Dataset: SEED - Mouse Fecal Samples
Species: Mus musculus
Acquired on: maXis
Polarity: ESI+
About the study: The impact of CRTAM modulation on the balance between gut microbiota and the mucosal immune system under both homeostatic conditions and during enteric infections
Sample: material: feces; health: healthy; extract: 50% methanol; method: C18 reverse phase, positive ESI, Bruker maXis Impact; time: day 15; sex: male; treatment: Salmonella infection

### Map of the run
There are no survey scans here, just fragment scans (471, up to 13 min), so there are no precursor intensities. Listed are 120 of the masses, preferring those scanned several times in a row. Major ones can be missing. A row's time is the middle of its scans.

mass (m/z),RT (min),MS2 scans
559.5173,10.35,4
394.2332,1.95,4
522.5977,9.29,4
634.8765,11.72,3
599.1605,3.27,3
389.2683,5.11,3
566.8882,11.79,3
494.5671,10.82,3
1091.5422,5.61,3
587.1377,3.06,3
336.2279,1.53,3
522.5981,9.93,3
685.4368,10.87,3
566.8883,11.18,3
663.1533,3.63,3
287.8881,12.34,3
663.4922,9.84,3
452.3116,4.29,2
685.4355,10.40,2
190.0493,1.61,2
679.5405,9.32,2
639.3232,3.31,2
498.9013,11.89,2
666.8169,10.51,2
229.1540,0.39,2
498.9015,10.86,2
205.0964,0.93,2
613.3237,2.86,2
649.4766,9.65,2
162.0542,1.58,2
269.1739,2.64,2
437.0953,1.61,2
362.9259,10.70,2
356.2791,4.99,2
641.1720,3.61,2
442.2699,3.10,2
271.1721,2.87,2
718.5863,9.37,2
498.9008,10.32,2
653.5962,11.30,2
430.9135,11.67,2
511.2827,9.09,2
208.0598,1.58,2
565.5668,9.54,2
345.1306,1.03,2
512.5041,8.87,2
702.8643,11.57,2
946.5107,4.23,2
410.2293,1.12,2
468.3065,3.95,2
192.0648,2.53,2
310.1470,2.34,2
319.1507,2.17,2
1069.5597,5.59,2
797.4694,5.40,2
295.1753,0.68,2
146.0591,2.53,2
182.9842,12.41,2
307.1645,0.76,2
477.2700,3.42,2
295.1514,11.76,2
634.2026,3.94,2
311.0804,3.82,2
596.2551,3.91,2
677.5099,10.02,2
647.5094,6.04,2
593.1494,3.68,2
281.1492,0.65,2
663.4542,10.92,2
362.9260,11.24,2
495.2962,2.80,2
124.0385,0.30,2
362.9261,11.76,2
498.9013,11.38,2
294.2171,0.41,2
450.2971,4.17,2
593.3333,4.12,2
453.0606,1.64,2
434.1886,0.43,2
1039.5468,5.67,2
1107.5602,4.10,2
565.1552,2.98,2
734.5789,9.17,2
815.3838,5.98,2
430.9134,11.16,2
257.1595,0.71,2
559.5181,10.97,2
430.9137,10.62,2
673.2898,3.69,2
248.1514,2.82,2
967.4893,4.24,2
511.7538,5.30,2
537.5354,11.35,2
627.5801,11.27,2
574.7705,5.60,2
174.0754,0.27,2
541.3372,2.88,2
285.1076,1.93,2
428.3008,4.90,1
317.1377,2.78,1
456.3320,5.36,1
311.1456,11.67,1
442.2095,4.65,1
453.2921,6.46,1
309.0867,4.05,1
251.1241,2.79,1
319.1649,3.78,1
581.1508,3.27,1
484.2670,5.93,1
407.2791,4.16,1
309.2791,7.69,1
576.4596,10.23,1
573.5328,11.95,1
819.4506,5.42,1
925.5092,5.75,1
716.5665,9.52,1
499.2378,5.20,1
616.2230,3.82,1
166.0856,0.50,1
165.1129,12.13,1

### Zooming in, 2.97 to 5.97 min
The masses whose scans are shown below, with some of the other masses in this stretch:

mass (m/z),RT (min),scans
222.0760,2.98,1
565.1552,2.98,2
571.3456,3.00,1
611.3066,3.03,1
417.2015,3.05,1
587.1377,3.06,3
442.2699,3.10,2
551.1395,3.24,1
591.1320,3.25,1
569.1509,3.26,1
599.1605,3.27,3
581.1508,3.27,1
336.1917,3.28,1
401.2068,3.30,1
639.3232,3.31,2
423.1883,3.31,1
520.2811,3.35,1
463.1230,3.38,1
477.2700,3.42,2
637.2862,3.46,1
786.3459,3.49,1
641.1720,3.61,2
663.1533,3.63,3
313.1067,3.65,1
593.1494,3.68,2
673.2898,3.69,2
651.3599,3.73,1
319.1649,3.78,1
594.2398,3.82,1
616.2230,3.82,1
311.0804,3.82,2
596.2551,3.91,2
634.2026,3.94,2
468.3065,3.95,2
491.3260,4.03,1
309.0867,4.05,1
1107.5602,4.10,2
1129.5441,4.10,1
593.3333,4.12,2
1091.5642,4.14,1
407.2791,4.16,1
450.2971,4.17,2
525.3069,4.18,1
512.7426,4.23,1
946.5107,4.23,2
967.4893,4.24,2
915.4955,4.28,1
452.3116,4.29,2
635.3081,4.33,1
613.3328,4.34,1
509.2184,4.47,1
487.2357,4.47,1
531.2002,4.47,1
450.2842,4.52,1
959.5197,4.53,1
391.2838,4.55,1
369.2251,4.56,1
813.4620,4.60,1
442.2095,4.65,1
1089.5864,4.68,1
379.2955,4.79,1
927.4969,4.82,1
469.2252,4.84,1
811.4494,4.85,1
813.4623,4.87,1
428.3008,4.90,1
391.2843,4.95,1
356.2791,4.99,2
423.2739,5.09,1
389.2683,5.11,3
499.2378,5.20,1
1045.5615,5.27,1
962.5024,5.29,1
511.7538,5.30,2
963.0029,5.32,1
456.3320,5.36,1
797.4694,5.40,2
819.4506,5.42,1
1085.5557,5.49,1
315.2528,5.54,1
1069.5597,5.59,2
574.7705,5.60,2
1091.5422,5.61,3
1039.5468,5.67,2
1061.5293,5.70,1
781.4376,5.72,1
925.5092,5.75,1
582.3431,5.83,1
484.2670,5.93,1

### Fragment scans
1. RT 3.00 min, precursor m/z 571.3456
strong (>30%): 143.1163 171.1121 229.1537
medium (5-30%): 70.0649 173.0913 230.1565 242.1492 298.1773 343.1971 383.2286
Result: C26H47N6O8+; most likely C26H46N6O8 as [M+H]+. No structure assigned. Class: Polypeptides.
Chance of each structure for C26H46N6O8 [M+H]+: CCC(C)C(NC(=O)C1CCCN1C(=O)C(NC(=O)C(C)NC(=O)C(NC(=O)C(C)N)C(C)C)C(C)O)C(=O)O (in silico), p=0.14 | other, p=0.86
Assigned peaks: 70.0649 C4H8N+ | 143.1163 C7H15N2O+ | 171.1121 C8H15N2O2+ | 173.0913 C7H13N2O3+ | 229.1537 C11H21N2O3+ | 242.1492 C11H20N3O3+ | 298.1773 C19H24NO2+

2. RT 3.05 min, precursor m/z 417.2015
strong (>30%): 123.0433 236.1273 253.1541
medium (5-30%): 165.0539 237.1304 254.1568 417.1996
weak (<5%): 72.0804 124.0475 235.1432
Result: C22H29N2O6+; most likely C22H28N2O6 as [M+H]+. No structure assigned.
Chance of each structure for C22H28N2O6 [M+H]+: O=C(CCc1ccc(O)c(O)c1)NCCCCNC(=O)CCc1ccc(O)c(O)c1 (in silico), p=0.21 | O=C(CCc1ccc(O)cc1O)NCCCCNC(=O)CCc1ccc(O)cc1O, p=0.04 | other, p=0.75
Assigned peaks: 72.0804 C4H10N+ | 123.0433 C7H7O2+ | 165.0539 C9H9O3+ | 236.1273 C13H18NO3+ loss of C9H11NO3 | 253.1541 C13H21N2O3+ loss of C9H8O3 | 417.1996 C22H29N2O6+ (precursor)

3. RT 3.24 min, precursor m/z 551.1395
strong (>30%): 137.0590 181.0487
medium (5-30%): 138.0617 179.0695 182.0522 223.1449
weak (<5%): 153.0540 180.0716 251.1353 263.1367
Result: Ion formula C25H27O14+; adduct and structure open.
Assigned peaks: 137.0590 C8H9O2+ | 179.0695 C10H11O3+ | 181.0487 C9H9O4+

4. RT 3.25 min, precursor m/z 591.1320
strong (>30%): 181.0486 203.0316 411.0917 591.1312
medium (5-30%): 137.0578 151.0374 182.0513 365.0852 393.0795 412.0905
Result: C25H28NaO15+; most likely C25H28O15 as [M+Na]+. No structure assigned.
Chance of each structure for C25H28O15 [M+Na]+: Tarenninoside A, COc1cc(C(=O)OCC2OC(OC3OC=C(C(=O)O)C4CC=C(C(=O)O)C34)C(O)C(O)C2O)cc(OC)c1O, p=0.40 | other, p=0.60
Assigned peaks: 137.0578 C8H9O2+ | 151.0374 C8H7O3+ | 181.0486 C9H9O4+ | 365.0852 C17H17O9+ | 411.0917 C18H19O11+ loss of C7H9NaO4 | 591.1312 C25H28NaO15+ (precursor)

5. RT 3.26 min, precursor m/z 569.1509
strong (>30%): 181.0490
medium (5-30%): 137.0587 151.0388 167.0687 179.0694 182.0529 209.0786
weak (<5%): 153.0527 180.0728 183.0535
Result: Elutes with scan 4, and the two masses fit one molecule, C25H28O15, as [M+Na]+ there and [M+H]+ here. So this ion is probably C25H29O15+.
Assigned peaks: 137.0587 C8H9O2+ | 151.0388 C8H7O3+ | 167.0687 C9H11O3+ | 179.0694 C10H11O3+ | 181.0490 C9H9O4+ | 209.0786 C11H13O4+

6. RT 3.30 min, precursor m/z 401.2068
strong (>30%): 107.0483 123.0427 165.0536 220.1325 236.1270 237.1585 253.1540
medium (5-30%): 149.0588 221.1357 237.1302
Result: C22H29N2O5+; most likely C22H28N2O5 as [M+H]+. No structure assigned. Class: Phenols.
Chance of each structure for C22H28N2O5 [M+H]+: O=C(CCc1ccc(O)cc1)NCCCCNC(=O)CCc1ccc(O)c(O)c1 (in silico), p=0.22 | other, p=0.78
Assigned peaks: 107.0483 C7H7O+ | 123.0427 C7H7O2+ | 149.0588 C9H9O2+ | 165.0536 C9H9O3+ | 220.1325 C13H18NO2+ loss of C9H11NO3 | 236.1270 C13H18NO3+ loss of C9H11NO2 | 237.1585 C13H21N2O2+ loss of C9H8O3 | 253.1540 C13H21N2O3+ loss of C9H8O2

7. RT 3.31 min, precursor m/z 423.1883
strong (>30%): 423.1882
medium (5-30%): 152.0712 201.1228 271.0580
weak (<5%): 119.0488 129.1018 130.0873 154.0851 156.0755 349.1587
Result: Comes out with scan 6, and together they fit one molecule, C22H28N2O5, as [M+H]+ there and [M+Na]+ here. That would make the ion C22H28N2NaO5+.
Assigned peaks: 119.0488 C8H7O+ | 129.1018 C6H13N2O+ | 154.0851 C8H12NO2+ | 423.1882 C22H28N2NaO5+ (precursor)

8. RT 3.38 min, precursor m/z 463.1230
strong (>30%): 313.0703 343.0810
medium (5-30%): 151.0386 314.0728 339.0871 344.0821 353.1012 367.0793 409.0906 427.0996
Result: Ion formula C22H23O11+; adduct and structure open. Class: Flavonoids.
Assigned peaks: 151.0386 C8H7O3+ | 313.0703 C17H13O6+ loss of C5H10O5 | 343.0810 C18H15O7+ loss of C4H8O4 | 353.1012 C20H17O6+ loss of C2H6O5 | 367.0793 C20H15O7+ | 409.0906 C22H17O8+ loss of 3 H2O | 427.0996 C22H19O9+ loss of 2 H2O

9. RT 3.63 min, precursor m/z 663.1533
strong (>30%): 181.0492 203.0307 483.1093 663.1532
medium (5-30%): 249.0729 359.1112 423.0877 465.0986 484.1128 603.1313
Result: C28H32NaO17+; most likely C28H32O17 as [M+Na]+. No structure assigned.
Assigned peaks: 181.0492 C9H9O4+ | 203.0307 C9H8NaO4+ | 359.1112 C19H19O7+ | 663.1532 C28H32NaO17+ (precursor)

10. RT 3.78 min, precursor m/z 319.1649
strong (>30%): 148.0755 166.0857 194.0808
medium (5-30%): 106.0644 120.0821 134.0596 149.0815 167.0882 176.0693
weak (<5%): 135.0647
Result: C17H23N2O4+; most likely C17H22N2O4 as [M+H]+. No structure assigned.
Assigned peaks: 106.0644 C7H8N+ | 134.0596 C8H8NO+ loss of C9H15NO3 | 148.0755 C9H10NO+ loss of C8H13NO3 | 166.0857 C9H12NO2+ loss of C8H11NO2 | 176.0693 C10H10NO2+ loss of C7H13NO2 | 194.0808 C10H12NO3+ loss of C7H11NO

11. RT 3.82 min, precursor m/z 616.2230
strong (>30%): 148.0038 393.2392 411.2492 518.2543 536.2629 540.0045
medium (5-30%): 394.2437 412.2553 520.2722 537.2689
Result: C26H43NNaO10S2+; most likely C26H43NO10S2 as [M+Na]+. No structure assigned. Class: Steroids and steroid derivatives.
Assigned peaks: 148.0038 C2H7NNaO3S+ | 518.2543 C26H41NNaO6S+ loss of H2O4S | 536.2629 C26H43NNaO7S+ loss of SO3

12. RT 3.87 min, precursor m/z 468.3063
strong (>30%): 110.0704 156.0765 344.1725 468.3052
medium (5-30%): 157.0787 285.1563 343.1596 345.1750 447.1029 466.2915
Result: Tentative composition C24H42N3O6+. This scan alone may not settle the call.
Assigned peaks: 110.0704 C5H8N3+ | 156.0765 C6H10N3O2+ | 285.1563 C14H23NO5+• | 468.3052 C24H42N3O6+ (precursor)

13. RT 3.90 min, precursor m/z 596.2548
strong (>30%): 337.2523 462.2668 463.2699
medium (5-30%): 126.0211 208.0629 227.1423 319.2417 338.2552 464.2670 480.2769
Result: [M+H]+ of C26H45NO10S2; a weak lead is 3-Sulfocholyltaurine, CC(CCC(=O)NCCS(=O)(=O)O)C1CCC2C3C(O)CC4CC(OS(=O)(=O)O)CCC4(C)C3CC(O)C12C or something close to it. Class: Steroids and steroid derivatives.
Chance of each structure for C26H45NO10S2 [M+H]+: 3-Sulfocholyltaurine, CC(CCC(=O)NCCS(=O)(=O)O)C1CCC2C3C(O)CC4CC(OS(=O)(=O)O)CCC4(C)C3CC(O)C12C, p=0.40 | CC(CCC(=O)NCCS(=O)(=O)O)C1CCC2C3C(OS(=O)(=O)O)CC4CC(O)CCC4(C)C3CC(O)C12C, p=0.13 | CC(CCC(=O)NCCS(=O)(=O)O)C1CCC2C3C(OS(=O)(=O)O)C(O)C4CC(O)CCC4(C)C3CCC12C, p=0.06 | other, p=0.41
Assigned peaks: 126.0211 C2H8NO3S+ | 208.0629 C7H14NO4S+ | 227.1423 C16H19O+ | 464.2670 C22H42NO7S+ loss of C4H4O3S

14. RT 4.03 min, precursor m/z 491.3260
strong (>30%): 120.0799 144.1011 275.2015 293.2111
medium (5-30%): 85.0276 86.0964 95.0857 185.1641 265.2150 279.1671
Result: Tentative composition C26H43N4O5+.
Assigned peaks: 85.0276 C4H5O2+ | 86.0964 C5H12N+ | 95.0857 C7H11+ | 120.0799 C8H10N+ | 144.1011 C7H14NO2+ | 185.1641 C10H21N2O+ | 265.2150 C17H29O2+ | 279.1671 C15H23N2O3+ | 293.2111 C18H29O3+ loss of C8H14N4O2

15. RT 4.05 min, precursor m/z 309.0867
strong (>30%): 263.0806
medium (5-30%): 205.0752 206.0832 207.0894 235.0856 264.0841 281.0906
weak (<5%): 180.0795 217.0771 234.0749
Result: Likely Flazin, O=C(O)c1cc2c([nH]c3ccccc32)c(-c2ccc(CO)o2)n1 (C17H12N2O4, [M+H]+).
Chance of each structure for C17H12N2O4 [M+H]+: Flazin, O=C(O)c1cc2c([nH]c3ccccc32)c(-c2ccc(CO)o2)n1, p=0.81 | other, p=0.19
Assigned peaks: 180.0795 C13H10N+ loss of C4H3NO4 | 205.0752 C14H9N2+ loss of C3H4O4 | 206.0832 C14H10N2+• | 235.0856 C15H11N2O+ loss of C2H2O3 | 263.0806 C16H11N2O2+ loss of CH2O2 | 281.0906 C16H13N2O3+ loss of CO

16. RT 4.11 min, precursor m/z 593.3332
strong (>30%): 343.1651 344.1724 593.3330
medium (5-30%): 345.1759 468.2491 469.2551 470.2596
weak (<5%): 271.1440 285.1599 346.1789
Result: C33H45N4O6+; most likely C33H44N4O6 as [M+H]+. No structure assigned.
Chance of each structure for C33H44N4O6 [M+H]+: CCC1=C(C)C(Cc2[nH]c(C=C3N=C(CC4NC(=O)C(C)C4CC)C(C)=C3CCC(=O)O)c(CCC(=O)O)c2C)NC1=O (in silico), p=0.16 | other, p=0.84
Assigned peaks: 344.1724 C22H22N3O+ | 469.2551 C28H37O6+ loss of C5H8N4 | 593.3330 C33H45N4O6+ (precursor)

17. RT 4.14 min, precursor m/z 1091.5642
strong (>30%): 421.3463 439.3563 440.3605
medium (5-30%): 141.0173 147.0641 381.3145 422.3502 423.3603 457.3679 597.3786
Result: C53H87O23+; most likely C53H86O23 as [M+H]+. No structure assigned.
Chance of each structure for C53H86O23 [M+H]+: Kudzusaponin SA3, CC1OC(OC2C(OC3C(OC4CCC5(C)C(CCC6(C)C5CC=C5C7CC(C)(C)C(O)C(OC8OCC(O)C(O)C8O)C7(C)CCC56C)C4(C)CO)OC(C(=O)O)C(O)C3O)OC(CO)C(O)C2O)C(O)C(O)C1O, p=0.16 | other, p=0.84
Assigned peaks: 141.0173 C6H5O4+ | 147.0641 C6H11O4+ | 381.3145 C27H41O+ | 421.3463 C30H45O+ | 423.3603 C30H47O+ | 439.3563 C30H47O2+ | 457.3679 C30H49O3+

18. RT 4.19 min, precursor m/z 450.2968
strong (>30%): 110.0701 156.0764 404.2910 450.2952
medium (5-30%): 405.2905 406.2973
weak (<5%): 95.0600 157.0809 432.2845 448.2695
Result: C24H40N3O5+; most likely C24H39N3O5 as [M+H]+. No structure assigned.
Assigned peaks: 95.0600 C5H7N2+ | 110.0701 C5H8N3+ | 156.0764 C6H10N3O2+ | 404.2910 C23H38N3O3+ loss of CH2O2 | 432.2845 C24H38N3O4+ loss of H2O | 450.2952 C24H40N3O5+ (precursor)

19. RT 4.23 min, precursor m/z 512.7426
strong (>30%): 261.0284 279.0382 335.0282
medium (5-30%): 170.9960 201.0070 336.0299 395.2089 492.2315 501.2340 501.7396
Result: No confident formula. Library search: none.

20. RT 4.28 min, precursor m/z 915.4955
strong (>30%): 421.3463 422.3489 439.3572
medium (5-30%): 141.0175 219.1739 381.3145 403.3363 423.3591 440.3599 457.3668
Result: C46H75O18+; most likely C46H74O18 as [M+H]+. No structure assigned.
Assigned peaks: 141.0175 C6H5O4+ | 219.1739 C15H23O+ | 381.3145 C27H41O+ | 403.3363 C30H43+ | 421.3463 C30H45O+ | 423.3591 C30H47O+ | 439.3572 C30H47O2+ | 457.3668 C30H49O3+

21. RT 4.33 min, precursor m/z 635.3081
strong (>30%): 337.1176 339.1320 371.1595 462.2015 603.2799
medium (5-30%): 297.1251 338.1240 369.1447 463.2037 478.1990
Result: C34H43N4O8+; most likely C34H42N4O8 as [M+H]+. No structure assigned. Class: Tetrapyrroles and derivatives.
Chance of each structure for C34H42N4O8 [M+H]+: CCC1=C(C)C(Cc2[nH]c(C3c4[nH]c(CC5NC(=O)C(C)=C5CCO)c(C)c4C(=O)C3C(=O)OC)c(CCC(=O)O)c2C)NC1=O (in silico), p=0.21 | other, p=0.79
Assigned peaks: 297.1251 C22H17O+ | 337.1176 C19H17N2O4+ | 338.1240 C19H18N2O4+• | 339.1320 C19H19N2O4+ | 478.1990 C31H28NO4+ | 603.2799 C33H39N4O7+ loss of CH4O

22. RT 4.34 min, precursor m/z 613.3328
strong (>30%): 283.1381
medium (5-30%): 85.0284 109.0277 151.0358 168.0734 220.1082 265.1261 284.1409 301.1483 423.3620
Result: Small ions: 85.0284 C4H5O2+. No confident formula. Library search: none.

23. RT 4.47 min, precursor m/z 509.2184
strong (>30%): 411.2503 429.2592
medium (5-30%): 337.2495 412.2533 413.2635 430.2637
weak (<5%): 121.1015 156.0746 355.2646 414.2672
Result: Level 3: related to the [M+Na]+ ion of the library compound, CC(CCC(=O)O)C1CCC2C3C(O)CC4CC(OS(=O)(=O)O)CCC4(C)C3CC(O)C12C, with -H2 (-2.0157 Da). That gives C24H38O8S ([M+Na]+). Most simply two fewer hydrogens (one more ring or double bond), position undetermined. The formula is firmer than the structure.
Assigned peaks: 411.2503 C24H36NaO4+ loss of H2O4S | 413.2635 C24H38NaO4+ loss of O4S | 429.2592 C24H38NaO5+ loss of SO3

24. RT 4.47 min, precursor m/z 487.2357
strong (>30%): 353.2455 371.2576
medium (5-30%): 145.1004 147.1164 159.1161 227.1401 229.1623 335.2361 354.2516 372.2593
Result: Elutes with scan 23, and together they fit one molecule, C24H38O8S, as [M+Na]+ there and [M+H]+ here. The ion is then C24H39O8S+.
Chance of each structure for C24H38O8S [M+H]+: CC(CCC(=O)O)C1CCC2C3C(OS(=O)(=O)O)CC4CC(=O)CCC4(C)C3CC(O)C12C, p=0.34 | CC(CCC(=O)O)C1CCC2C3C(O)C=C4CC(OS(=O)(=O)O)CCC4(C)C3CC(O)C12C (in silico), p=0.03 | other, p=0.63
Assigned peaks: 145.1004 C11H13+ | 147.1164 C11H15+ | 159.1161 C12H15+ | 227.1401 C16H19O+ | 229.1623 C13H25OS+ | 335.2361 C21H35OS+ loss of C3H4O7 | 371.2576 C21H39O3S+ loss of C3O5

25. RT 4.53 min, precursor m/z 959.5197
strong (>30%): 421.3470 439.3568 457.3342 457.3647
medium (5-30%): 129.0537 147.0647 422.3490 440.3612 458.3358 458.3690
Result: [M+H]+ of C48H78O19; a weak lead is CC1OC(OC2C(OC3C(OC4CCC5(C)C(CCC6(C)C5CC=C5C7CC(C)(CO)CC(O)C7(C)CCC56C)C4(C)CO)OC(C(=O)O)C(O)C3O)OC(CO)C(O)C2O)C(O)C(O)C1O or something close to it.
Chance of each structure for C48H78O19 [M+H]+: CC1OC(OC2C(OC3C(OC4CCC5(C)C(CCC6(C)C5CC=C5C7CC(C)(CO)CC(O)C7(C)CCC56C)C4(C)CO)OC(C(=O)O)C(O)C3O)OC(CO)C(O)C2O)C(O)C(O)C1O, p=0.26 | soyasaponin A3, CC1OC(OC2C(OC3C(OC4CCC5(C)C(CCC6(C)C5CC=C5C7CC(C)(C)C(O)C(O)C7(C)CCC56C)C4(C)CO)OC(C(=O)O)C(O)C3O)OC(CO)C(O)C2O)C(O)C(O)C1O, p=0.11 | CC1OC(OC2C(OC3C(OC4CCC5(C)C(CCC6(C)C5CC=C5C7CC(C)(CO)C(C)C(O)C7(C)CCC56C)C4CO)OC(C(=O)O)C(O)C3O)OC(CO)C(O)C2O)C(O)C(O)C1O, p=0.05 | other, p=0.58
Assigned peaks: 129.0537 C6H9O3+ | 147.0647 C6H11O4+ | 439.3568 C30H47O2+ | 457.3647 C30H49O3+

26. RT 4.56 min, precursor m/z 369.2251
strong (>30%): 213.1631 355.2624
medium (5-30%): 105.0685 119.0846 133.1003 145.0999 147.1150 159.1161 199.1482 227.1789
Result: Ion formula C18H34NaO6+; adduct and structure open. Another ion of the same compound would help confirm this.
Assigned peaks: 105.0685 C8H9+ | 119.0846 C9H11+ | 133.1003 C10H13+ | 145.0999 C11H13+ | 147.1150 C11H15+ | 159.1161 C12H15+ | 199.1482 C15H19+ | 213.1631 C16H21+ | 227.1789 C17H23+

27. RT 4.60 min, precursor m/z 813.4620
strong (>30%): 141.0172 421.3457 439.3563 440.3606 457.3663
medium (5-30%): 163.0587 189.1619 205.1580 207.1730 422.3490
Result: [M+H]+ of C42H68O15; a weak lead is Kudzusaponin SA1, CC1(C)CC2C3=CCC4C5(C)CCC(OC6OC(C(=O)O)C(O)C(O)C6OC6OC(CO)C(O)C(O)C6O)C(C)(CO)C5CCC4(C)C3(C)CCC2(C)C(O)C1O or something close to it.
Chance of each structure for C42H68O15 [M+H]+: Kudzusaponin SA1, CC1(C)CC2C3=CCC4C5(C)CCC(OC6OC(C(=O)O)C(O)C(O)C6OC6OC(CO)C(O)C(O)C6O)C(C)(CO)C5CCC4(C)C3(C)CCC2(C)C(O)C1O, p=0.35 | CC1(CO)CCC2(CO)C(O)CC3(C)C(=CCC4C5(C)CCC(OC6OC(C(=O)O)C(O)C(OC7OC(CO)C(O)C(O)C7O)C6O)C(C)(C)C5CCC43C)C2C1, p=0.04 | CC1(CO)CC(O)C2(C)CCC3(C)C(=CCC4C5(C)CCC(OC6OC(C(=O)O)C(O)C(O)C6OC6OC(CO)C(O)C(O)C6O)C(C)(CO)C5CCC43C)C2C1, p=0.04 | other, p=0.57
Assigned peaks: 141.0172 C6H5O4+ | 163.0587 C6H11O5+ | 189.1619 C14H21+ | 205.1580 C14H21O+ | 207.1730 C14H23O+ | 421.3457 C30H45O+ | 439.3563 C30H47O2+ | 457.3663 C30H49O3+

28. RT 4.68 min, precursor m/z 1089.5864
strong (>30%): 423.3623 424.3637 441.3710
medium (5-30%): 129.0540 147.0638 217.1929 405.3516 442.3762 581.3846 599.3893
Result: [M+H]+ of C54H88O22; a weak lead is CC1OC(OC2C(OC3C(OC4CCC5(C)C(CCC6(C)C5CC=C5C7CC(C)(C)CC(OC8OC(C)C(O)C(O)C8O)C7(C)CCC56C)C4(C)CO)OC(C(=O)O)C(O)C3O)OC(CO)C(O)C2O)C(O)C(O)C1O or something close to it.
Chance of each structure for C54H88O22 [M+H]+: CC1OC(OC2C(OC3C(OC4CCC5(C)C(CCC6(C)C5CC=C5C7CC(C)(C)CC(OC8OC(C)C(O)C(O)C8O)C7(C)CCC56C)C4(C)CO)OC(C(=O)O)C(O)C3O)OC(CO)C(O)C2O)C(O)C(O)C1O, p=0.32 | other, p=0.68
Assigned peaks: 129.0540 C6H9O3+ | 147.0638 C6H11O4+ | 217.1929 C16H25+ | 405.3516 C30H45+ | 423.3623 C30H47O+ | 441.3710 C30H49O2+ | 599.3893 C36H55O7+

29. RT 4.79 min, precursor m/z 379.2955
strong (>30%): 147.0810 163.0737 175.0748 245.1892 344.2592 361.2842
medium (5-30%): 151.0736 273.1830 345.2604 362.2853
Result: Tentative composition C22H39N2O3+.
Assigned peaks: 151.0736 C9H11O2+ | 163.0737 C10H11O2+ | 175.0748 C11H11O2+ | 245.1892 C17H25O+ loss of C5H14N2O2 | 361.2842 C22H37N2O2+ loss of H2O

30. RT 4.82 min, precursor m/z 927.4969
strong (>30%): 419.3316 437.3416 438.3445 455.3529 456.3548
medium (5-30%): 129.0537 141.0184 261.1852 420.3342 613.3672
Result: C47H75O18+; most likely C47H74O18 as [M+H]+. No structure assigned.
Assigned peaks: 129.0537 C6H9O3+ | 141.0184 C6H5O4+ | 261.1852 C17H25O2+ | 419.3316 C23H47O6+ | 437.3416 C30H45O2+ | 613.3672 C36H53O8+

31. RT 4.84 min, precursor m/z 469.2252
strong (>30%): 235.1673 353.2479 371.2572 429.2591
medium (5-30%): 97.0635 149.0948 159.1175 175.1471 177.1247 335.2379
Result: Tentative composition C24H37O7S+. Class: Steroids and steroid derivatives.
Assigned peaks: 97.0635 C6H9O+ | 149.0948 C10H13O+ | 175.1471 C13H19+ | 235.1673 C15H23O2+ | 335.2379 C21H35OS+ loss of C3H2O6 | 353.2479 C21H37O2S+ loss of C3O5 | 371.2572 C24H35O3+ loss of H2O4S

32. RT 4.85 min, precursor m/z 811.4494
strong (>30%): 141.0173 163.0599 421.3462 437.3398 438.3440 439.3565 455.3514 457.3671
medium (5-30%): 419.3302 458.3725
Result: C42H67O15+; most likely C42H66O15 as [M+H]+. No structure assigned.
Chance of each structure for C42H66O15 [M+H]+: Azukisaponin III, CC1(C(=O)O)CCC2(C)CCC3(C)C(=CCC4C5(C)CCC(OC6OC(C(=O)O)C(O)C(O)C6OC6OC(CO)C(O)C(O)C6O)C(C)(CO)C5CCC43C)C2C1, p=0.08 | Spinasaponin B, CC1(C)CCC2(C(=O)O)CCC3(C)C(=CCC4C5(C)CCC(OC6OC(C(=O)O)C(O)C(OC7OC(CO)C(O)C(O)C7O)C6O)C(C)(CO)C5CCC43C)C2C1, p=0.05 | CC1(C)CCC2(C(=O)O)CCC3(C)C(=CCC4C5(C)CCC(OC6OC(C(=O)O)C(O)C(O)C6OC6OC(CO)C(O)C(O)C6O)C(C)(CO)C5CCC43C)C2C1, p=0.03 | other, p=0.84
Assigned peaks: 141.0173 C6H5O4+ | 163.0599 C6H11O5+ | 419.3302 C30H43O+ | 421.3462 C30H45O+ | 437.3398 C30H45O2+ | 439.3565 C30H47O2+ | 455.3514 C30H47O3+ | 457.3671 C30H49O3+

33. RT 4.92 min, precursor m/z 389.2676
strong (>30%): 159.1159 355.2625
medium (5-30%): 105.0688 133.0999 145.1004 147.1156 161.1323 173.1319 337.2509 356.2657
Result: Ion formula C24H37O4+; adduct and structure open. Class: Steroids and steroid derivatives.
Assigned peaks: 105.0688 C8H9+ | 133.0999 C10H13+ | 145.1004 C11H13+ | 147.1156 C11H15+ | 159.1159 C12H15+ | 161.1323 C12H17+ | 173.1319 C13H17+

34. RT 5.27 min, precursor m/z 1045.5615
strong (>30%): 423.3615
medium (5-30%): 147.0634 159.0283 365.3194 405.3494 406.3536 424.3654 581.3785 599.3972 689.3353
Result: C52H85O21+; most likely C52H84O21 as [M+H]+. No structure assigned.
Chance of each structure for C52H84O21 [M+H]+: CC1OC(OC2C(OC3C(OC4CCC5(C)C(CCC6(C)C5CC=C5C7CC(C)(C)CC(OC8OCC(O)C(O)C8O)C7(C)CCC56C)C4(C)CO)OC(C(=O)O)C(O)C3O)OCC(O)C2O)C(O)C(O)C1O, p=0.18 | other, p=0.82
Assigned peaks: 147.0634 C6H11O4+ | 159.0283 C6H7O5+ | 365.3194 C27H41+ | 405.3494 C30H45+ | 423.3615 C30H47O+ | 581.3785 C36H53O6+ | 599.3972 C29H59O12+ | 689.3353 C33H53O15+

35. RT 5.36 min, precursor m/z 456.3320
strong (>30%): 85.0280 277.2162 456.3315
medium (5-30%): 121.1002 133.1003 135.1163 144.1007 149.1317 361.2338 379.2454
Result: [M+H]+ of CAR 18:2;O2, C25H45NO6 (rule-based lipid annotation).
Assigned peaks: 85.0280 C4H5O2+ | 121.1002 C9H13+ | 133.1003 C10H13+ | 135.1163 C10H15+ | 144.1007 C7H14NO2+ | 149.1317 C11H17+ | 277.2162 C18H29O2+ loss of C7H17NO4 | 361.2338 C22H33O4+ | 379.2454 C22H35O5+ | 456.3315 C25H46NO6+ (precursor)

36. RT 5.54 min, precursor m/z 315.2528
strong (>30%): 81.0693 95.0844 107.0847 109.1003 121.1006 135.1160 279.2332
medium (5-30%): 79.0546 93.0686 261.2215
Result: C18H35O4+; most likely C18H34O4 as [M+H]+. No structure assigned.
Chance of each structure for C18H34O4 [M+H]+: 18-hydroxy-(9,10)-epoxy-octadecanoate, O=C(O)CCCCCCCC1OC1CCCCCCCCO, p=0.11 | other, p=0.89
Assigned peaks: 79.0546 C6H7+ | 81.0693 C6H9+ | 93.0686 C7H9+ | 95.0844 C7H11+ | 107.0847 C8H11+ | 109.1003 C8H13+ | 121.1006 C9H13+ | 135.1160 C10H15+ | 261.2215 C18H29O+ loss of 3 H2O

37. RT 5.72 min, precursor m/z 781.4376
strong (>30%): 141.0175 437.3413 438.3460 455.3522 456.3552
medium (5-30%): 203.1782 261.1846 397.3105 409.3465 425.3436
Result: C41H65O14+; most likely C41H64O14 as [M+H]+. No structure assigned.
Assigned peaks: 141.0175 C6H5O4+ | 203.1782 C15H23+ | 261.1846 C17H25O2+ | 397.3105 C27H41O2+ | 409.3465 C29H45O+ | 437.3413 C30H45O2+ | 455.3522 C30H47O3+

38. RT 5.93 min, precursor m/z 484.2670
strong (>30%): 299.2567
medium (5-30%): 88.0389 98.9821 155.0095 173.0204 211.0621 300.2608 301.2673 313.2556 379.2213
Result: Ion formula C21H43NO9P+; adduct and structure open. Class: Glycerophospholipids.
Assigned peaks: 88.0389 C3H6NO2+ | 155.0095 C3H8O5P+ | 173.0204 C3H10O6P+ | 299.2567 C18H35O3+ loss of C3H8NO6P | 379.2213 C18H36O6P+ loss of C3H7NO3

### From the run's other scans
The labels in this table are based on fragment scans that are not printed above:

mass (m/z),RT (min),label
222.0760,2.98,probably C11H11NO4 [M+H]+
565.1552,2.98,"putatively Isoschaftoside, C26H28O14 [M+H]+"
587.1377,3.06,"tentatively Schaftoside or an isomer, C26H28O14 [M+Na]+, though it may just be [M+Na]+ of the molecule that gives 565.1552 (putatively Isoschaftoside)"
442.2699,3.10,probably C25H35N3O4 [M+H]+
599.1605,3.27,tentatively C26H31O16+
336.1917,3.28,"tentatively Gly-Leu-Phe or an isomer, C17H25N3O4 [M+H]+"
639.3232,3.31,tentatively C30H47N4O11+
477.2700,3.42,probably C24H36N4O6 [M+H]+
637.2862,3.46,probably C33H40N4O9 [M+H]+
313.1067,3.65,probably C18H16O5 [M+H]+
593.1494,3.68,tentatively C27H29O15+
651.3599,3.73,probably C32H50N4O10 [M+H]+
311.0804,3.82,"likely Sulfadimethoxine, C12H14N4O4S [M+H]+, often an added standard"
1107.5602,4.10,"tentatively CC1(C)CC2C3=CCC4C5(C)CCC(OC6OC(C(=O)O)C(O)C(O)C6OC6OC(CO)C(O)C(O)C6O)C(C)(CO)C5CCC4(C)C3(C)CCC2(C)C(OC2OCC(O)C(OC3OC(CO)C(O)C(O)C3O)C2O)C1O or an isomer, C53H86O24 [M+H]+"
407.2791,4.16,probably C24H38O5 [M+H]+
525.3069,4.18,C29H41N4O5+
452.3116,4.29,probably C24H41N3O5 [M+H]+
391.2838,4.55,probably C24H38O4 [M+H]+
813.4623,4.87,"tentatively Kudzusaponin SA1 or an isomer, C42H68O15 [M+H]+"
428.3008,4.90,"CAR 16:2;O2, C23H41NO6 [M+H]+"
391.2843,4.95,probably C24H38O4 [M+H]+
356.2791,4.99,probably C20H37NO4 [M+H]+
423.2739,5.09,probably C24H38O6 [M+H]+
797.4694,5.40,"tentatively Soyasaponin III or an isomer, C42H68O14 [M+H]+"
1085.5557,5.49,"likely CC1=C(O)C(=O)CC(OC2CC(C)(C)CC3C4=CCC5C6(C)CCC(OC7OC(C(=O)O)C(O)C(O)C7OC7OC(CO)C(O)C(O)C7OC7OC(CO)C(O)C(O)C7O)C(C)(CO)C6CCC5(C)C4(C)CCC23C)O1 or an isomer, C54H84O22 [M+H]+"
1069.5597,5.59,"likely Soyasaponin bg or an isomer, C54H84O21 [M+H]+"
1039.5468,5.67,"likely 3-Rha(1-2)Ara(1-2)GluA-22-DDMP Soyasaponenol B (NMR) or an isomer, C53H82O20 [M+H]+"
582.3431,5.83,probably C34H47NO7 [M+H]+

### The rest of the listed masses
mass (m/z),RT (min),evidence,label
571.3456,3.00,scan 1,probably C26H46N6O8 [M+H]+
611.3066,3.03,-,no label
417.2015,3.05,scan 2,probably C22H28N2O6 [M+H]+
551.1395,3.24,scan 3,C25H27O14+
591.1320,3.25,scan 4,probably C25H28O15 [M+Na]+
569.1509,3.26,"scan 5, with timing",probably [M+H]+ of the molecule that gives 591.1320 (C25H28O15)
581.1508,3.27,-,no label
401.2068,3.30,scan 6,probably C22H28N2O5 [M+H]+
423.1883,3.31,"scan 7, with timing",probably [M+Na]+ of the molecule that gives 401.2068 (C22H28N2O5)
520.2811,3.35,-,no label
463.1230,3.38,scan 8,C22H23O11+
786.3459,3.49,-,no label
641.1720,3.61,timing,probably [M+H]+ of the molecule that gives 663.1533 (C28H32O17)
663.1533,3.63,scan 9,probably C28H32O17 [M+Na]+
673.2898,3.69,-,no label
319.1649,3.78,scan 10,probably C17H22N2O4 [M+H]+
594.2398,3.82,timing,probably [M+H]+ of the molecule that gives 616.2230 (C26H43NO10S2)
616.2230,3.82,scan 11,probably C26H43NO10S2 [M+Na]+
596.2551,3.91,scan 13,"tentatively 3-Sulfocholyltaurine or an isomer, C26H45NO10S2 [M+H]+"
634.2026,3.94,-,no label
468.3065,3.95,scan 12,tentatively C24H42N3O6+
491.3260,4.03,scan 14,tentatively C26H43N4O5+
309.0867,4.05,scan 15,"likely Flazin, C17H12N2O4 [M+H]+"
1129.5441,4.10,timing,probably [M+Na]+ of the molecule that gives 1107.5602 (C53H86O24)
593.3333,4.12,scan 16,probably C33H44N4O6 [M+H]+
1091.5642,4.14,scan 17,probably C53H86O23 [M+H]+
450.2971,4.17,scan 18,probably C24H39N3O5 [M+H]+
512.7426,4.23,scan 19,no label
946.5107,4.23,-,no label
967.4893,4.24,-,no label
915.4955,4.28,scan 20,probably C46H74O18 [M+H]+
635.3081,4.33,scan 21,probably C34H42N4O8 [M+H]+
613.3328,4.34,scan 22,no label
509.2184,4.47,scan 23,probably C24H38O8S [M+Na]+
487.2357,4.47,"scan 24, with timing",probably [M+H]+ of the molecule that gives 509.2184 (C24H38O8S)
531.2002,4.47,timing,probably [M+2Na-H]+ of the molecule that gives 509.2184 (C24H38O8S)
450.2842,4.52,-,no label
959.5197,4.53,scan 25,"tentatively CC1OC(OC2C(OC3C(OC4CCC5(C)C(CCC6(C)C5CC=C5C7CC(C)(CO)CC(O)C7(C)CCC56C)C4(C)CO)OC(C(=O)O)C(O)C3O)OC(CO)C(O)C2O)C(O)C(O)C1O or an isomer, C48H78O19 [M+H]+"
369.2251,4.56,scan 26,probably C18H34NaO6+
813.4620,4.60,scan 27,"tentatively Kudzusaponin SA1 or an isomer, C42H68O15 [M+H]+"
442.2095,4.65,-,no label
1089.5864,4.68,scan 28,"tentatively CC1OC(OC2C(OC3C(OC4CCC5(C)C(CCC6(C)C5CC=C5C7CC(C)(C)CC(OC8OC(C)C(O)C(O)C8O)C7(C)CCC56C)C4(C)CO)OC(C(=O)O)C(O)C3O)OC(CO)C(O)C2O)C(O)C(O)C1O or an isomer, C54H88O22 [M+H]+"
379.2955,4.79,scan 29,tentatively C22H39N2O3+
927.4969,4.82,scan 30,probably C47H74O18 [M+H]+
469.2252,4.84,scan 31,tentatively C24H37O7S+
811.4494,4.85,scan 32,probably C42H66O15 [M+H]+
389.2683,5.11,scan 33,C24H37O4+
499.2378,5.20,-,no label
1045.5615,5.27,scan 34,probably C52H84O21 [M+H]+
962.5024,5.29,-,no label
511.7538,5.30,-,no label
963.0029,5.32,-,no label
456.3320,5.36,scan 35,"CAR 18:2;O2, C25H45NO6 [M+H]+"
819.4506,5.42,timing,probably [M+Na]+ of the molecule that gives 797.4694 (tentatively Soyasaponin III or an isomer)
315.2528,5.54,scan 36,probably C18H34O4 [M+H]+
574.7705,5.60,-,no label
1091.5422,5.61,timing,probably [M+Na]+ of the molecule that gives 1069.5597 (likely Soyasaponin bg or an isomer)
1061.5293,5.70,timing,probably [M+Na]+ of the molecule that gives 1039.5468 (C53H82O20)
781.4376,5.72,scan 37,probably C41H64O14 [M+H]+
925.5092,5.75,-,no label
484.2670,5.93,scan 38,C21H43NO9P+

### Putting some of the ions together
- At 3.25 min, 2 masses probably come from one molecule, C25H28O15: 591.1320 [M+Na]+ and 569.1509 [M+H]+.
- At 3.30 min, 2 masses probably come from one molecule, C22H28N2O5: 401.2068 [M+H]+ and 423.1883 [M+Na]+.
- At 3.63 min, 2 masses probably come from one molecule, C28H32O17: 663.1533 [M+Na]+ and 641.1720 [M+H]+.
- At 3.82 min, 2 masses probably come from one molecule, C26H43NO10S2: 616.2230 [M+Na]+ and 594.2398 [M+H]+.
- At 4.10 min, 2 masses probably come from one molecule, tentatively CC1(C)CC2C3=CCC4C5(C)CCC(OC6OC(C(=O)O)C(O)C(O)C6OC6OC(CO)C(O)C(O)C6O)C(C)(CO)C5CCC4(C)C3(C)CCC2(C)C(OC2OCC(O)C(OC3OC(CO)C(O)C(O)C3O)C2O)C1O or an isomer (C53H86O24): 1107.5602 [M+H]+ and 1129.5441 [M+Na]+.
- At 4.47 min, 3 masses probably come from one molecule, C24H38O8S: 509.2184 [M+Na]+, 487.2357 [M+H]+ and 531.2002 [M+2Na-H]+.
- At 5.40 min, 2 masses probably come from one molecule, tentatively Soyasaponin III or an isomer (C42H68O14): 797.4694 [M+H]+ and 819.4506 [M+Na]+.
- At 5.59 min, 2 masses probably come from one molecule, likely Soyasaponin bg or an isomer (C54H84O21): 1069.5597 [M+H]+ and 1091.5422 [M+Na]+.
- At 5.67 min, 2 masses probably come from one molecule, likely 3-Rha(1-2)Ara(1-2)GluA-22-DDMP Soyasaponenol B (NMR) or an isomer (C53H82O20): 1039.5468 [M+H]+ and 1061.5293 [M+Na]+.